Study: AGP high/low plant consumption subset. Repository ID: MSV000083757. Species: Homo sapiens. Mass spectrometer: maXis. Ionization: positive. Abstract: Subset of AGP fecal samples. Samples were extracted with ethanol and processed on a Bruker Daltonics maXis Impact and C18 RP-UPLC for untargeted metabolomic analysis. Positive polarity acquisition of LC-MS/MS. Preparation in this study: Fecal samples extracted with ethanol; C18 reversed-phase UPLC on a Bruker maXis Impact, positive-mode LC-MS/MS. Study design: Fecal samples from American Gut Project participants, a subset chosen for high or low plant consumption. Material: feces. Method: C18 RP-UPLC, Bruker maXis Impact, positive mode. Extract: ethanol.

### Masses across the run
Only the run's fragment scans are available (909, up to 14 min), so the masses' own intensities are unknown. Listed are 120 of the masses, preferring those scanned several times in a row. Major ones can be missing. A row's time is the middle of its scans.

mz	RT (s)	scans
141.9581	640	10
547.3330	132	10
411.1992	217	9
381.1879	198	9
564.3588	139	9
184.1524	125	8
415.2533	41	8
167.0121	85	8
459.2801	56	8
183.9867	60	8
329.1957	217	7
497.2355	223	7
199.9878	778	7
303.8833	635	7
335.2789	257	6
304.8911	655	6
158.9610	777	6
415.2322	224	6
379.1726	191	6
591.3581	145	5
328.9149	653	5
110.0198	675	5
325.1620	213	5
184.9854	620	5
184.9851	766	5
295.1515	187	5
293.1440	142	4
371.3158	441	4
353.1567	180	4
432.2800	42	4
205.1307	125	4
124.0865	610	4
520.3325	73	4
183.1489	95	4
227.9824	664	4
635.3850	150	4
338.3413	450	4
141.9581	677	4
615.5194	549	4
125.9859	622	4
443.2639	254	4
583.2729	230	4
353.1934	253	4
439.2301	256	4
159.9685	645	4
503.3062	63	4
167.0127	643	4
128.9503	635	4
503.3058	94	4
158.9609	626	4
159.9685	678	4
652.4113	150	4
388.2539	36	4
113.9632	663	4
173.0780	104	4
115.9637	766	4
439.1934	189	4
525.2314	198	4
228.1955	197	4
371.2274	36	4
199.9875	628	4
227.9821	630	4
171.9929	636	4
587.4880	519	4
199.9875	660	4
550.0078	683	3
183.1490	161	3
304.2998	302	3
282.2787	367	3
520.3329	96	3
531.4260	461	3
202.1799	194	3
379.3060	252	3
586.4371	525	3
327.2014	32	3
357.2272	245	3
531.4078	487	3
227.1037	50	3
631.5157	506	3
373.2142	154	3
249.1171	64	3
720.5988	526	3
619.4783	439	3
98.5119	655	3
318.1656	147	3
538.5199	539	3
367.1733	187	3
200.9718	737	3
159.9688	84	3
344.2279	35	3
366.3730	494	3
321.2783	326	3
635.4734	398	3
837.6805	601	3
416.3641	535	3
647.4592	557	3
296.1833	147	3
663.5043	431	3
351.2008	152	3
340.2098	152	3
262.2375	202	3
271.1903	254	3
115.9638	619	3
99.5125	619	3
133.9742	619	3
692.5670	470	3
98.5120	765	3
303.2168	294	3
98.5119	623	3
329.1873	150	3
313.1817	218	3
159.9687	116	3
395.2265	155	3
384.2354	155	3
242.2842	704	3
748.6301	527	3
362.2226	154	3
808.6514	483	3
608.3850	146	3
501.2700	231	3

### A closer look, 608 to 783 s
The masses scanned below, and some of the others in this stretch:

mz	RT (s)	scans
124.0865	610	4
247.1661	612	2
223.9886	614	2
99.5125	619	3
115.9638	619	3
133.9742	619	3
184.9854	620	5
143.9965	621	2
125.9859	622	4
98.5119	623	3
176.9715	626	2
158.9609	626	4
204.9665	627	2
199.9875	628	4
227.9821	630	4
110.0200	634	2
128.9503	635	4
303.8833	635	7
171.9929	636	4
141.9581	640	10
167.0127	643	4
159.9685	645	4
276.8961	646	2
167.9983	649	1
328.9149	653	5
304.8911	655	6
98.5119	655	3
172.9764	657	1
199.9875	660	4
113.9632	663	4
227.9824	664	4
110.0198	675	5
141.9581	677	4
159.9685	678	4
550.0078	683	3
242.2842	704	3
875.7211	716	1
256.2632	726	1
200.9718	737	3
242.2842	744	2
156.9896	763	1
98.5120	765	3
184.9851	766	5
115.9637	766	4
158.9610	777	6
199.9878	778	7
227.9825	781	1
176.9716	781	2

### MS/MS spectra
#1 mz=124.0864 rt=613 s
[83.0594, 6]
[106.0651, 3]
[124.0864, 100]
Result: The ion is C6H10N3+. A better scan would help confirm this.
Peak assignments:
- 124.0864 = C6H10N3+ precursor
- 83.0594 = C4H7N2+

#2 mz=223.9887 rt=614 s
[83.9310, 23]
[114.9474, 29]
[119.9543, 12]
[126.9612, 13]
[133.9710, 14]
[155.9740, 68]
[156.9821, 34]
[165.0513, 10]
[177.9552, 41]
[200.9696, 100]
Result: Likely inorganic or metal-containing ion.

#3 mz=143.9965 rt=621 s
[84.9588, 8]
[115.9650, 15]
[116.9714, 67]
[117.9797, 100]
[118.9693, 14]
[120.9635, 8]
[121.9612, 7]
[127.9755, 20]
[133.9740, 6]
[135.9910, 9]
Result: Likely inorganic or metal-containing ion.

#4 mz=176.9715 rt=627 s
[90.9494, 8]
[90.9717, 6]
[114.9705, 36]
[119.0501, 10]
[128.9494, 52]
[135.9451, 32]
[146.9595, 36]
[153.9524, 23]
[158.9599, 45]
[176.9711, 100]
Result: Likely inorganic or metal-containing ion.

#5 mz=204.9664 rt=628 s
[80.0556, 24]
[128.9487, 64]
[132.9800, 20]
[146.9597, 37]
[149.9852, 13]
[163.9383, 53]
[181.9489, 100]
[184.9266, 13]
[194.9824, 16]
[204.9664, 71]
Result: Likely inorganic or metal-containing ion.

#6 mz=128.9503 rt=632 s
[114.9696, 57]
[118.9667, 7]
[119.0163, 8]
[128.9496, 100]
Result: Best ion formula, uncertain: C2H3Cl2O2+. A better scan would help confirm this.

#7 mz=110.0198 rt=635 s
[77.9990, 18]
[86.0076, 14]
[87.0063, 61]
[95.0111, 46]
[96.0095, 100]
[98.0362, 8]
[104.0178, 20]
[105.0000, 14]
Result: Likely inorganic or metal-containing ion. A better scan would help confirm this.

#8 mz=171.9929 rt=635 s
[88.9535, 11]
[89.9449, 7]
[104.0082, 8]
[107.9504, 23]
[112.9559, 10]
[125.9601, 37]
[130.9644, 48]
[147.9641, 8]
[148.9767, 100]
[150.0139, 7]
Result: Likely inorganic or metal-containing ion.

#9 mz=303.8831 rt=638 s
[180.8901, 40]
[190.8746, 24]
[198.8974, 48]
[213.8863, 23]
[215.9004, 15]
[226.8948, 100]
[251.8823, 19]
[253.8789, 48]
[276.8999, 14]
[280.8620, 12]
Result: Likely inorganic or metal-containing ion.

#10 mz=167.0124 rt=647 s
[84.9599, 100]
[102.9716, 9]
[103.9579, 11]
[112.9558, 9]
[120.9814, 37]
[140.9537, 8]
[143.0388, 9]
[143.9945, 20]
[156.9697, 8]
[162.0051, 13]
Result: Likely inorganic or metal-containing ion.

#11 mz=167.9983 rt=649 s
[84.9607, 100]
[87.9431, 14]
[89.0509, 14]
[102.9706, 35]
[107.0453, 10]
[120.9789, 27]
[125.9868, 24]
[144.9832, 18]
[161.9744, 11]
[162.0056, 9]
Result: Likely inorganic or metal-containing ion.

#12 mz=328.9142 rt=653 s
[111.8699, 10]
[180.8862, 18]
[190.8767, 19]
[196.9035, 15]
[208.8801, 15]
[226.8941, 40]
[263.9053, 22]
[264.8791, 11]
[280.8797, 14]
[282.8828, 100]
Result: Likely inorganic or metal-containing ion.

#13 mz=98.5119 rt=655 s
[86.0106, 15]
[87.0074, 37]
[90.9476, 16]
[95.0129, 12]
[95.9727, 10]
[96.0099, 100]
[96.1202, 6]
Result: No confident formula. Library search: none.

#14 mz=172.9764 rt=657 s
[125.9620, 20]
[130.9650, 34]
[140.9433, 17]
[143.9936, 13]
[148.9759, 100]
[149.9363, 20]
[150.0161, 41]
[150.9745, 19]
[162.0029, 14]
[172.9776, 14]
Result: Likely inorganic or metal-containing ion.

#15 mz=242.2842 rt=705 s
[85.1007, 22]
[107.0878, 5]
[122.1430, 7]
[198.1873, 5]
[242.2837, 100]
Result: The ion is C16H36N+. Class: Organonitrogen compounds.
Peak assignments:
- 242.2837 = C16H36N+ precursor
- 85.1007 = C6H13+

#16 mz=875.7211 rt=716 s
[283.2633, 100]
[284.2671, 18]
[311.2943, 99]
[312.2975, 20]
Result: Best ion formula, uncertain: C50H99O11+.
Peak assignments:
- 311.2943 = C20H39O2+
- 283.2633 = C18H35O2+

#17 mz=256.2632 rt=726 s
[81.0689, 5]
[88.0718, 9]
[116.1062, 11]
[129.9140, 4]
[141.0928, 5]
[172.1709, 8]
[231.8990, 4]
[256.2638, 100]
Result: Ion C16H34NO+, likely [M+H]+ of C16H33NO; structure open.

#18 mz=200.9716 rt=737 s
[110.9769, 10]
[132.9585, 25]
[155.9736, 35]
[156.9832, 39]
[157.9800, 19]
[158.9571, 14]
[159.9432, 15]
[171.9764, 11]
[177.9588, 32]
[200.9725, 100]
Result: Likely inorganic or metal-containing ion.

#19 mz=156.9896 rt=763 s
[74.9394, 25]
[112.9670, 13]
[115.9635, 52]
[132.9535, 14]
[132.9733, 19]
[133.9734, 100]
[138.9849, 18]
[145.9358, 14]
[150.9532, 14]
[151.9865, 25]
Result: Best ion formula, uncertain: C2H6O6P+. Much of the strong signal is not assigned to this ion.

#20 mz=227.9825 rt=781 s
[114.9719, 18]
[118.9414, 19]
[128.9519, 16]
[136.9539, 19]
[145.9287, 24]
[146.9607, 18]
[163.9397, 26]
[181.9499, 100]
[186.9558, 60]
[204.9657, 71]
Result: Likely inorganic or metal-containing ion.

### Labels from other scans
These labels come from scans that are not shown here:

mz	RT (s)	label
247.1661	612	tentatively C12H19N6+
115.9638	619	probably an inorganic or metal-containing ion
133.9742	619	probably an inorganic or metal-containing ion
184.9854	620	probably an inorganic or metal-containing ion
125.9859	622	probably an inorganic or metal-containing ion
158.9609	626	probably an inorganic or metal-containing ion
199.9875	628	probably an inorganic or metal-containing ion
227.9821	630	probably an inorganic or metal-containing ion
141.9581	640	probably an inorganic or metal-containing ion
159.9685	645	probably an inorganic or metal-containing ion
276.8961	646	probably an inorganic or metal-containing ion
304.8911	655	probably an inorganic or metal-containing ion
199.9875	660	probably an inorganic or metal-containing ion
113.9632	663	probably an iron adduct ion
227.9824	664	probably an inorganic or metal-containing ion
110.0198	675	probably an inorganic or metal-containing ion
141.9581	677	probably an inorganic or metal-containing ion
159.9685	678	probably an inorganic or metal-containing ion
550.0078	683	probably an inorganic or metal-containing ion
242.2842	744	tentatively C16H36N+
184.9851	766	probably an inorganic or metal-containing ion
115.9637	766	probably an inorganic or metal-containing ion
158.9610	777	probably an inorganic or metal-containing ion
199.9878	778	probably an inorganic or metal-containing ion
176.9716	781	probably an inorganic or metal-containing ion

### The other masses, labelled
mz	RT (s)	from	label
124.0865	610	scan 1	probably C6H10N3+
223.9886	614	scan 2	probably an inorganic or metal-containing ion
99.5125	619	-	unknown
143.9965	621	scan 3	probably an inorganic or metal-containing ion
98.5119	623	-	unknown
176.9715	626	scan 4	probably an inorganic or metal-containing ion
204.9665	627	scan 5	probably an inorganic or metal-containing ion
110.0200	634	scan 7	probably an inorganic or metal-containing ion
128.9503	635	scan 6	tentatively C2H3Cl2O2+
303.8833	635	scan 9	probably an inorganic or metal-containing ion
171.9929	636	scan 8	probably an inorganic or metal-containing ion
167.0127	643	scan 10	probably an inorganic or metal-containing ion
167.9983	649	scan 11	probably an inorganic or metal-containing ion
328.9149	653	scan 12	probably an inorganic or metal-containing ion
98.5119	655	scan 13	unknown
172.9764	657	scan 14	probably an inorganic or metal-containing ion
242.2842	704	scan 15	C16H36N+
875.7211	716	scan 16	tentatively C50H99O11+
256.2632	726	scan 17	probably C16H33NO [M+H]+
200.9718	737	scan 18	probably an inorganic or metal-containing ion
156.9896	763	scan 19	tentatively C2H6O6P+ (the spectrum may be mixed)
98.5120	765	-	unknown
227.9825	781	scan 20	probably an inorganic or metal-containing ion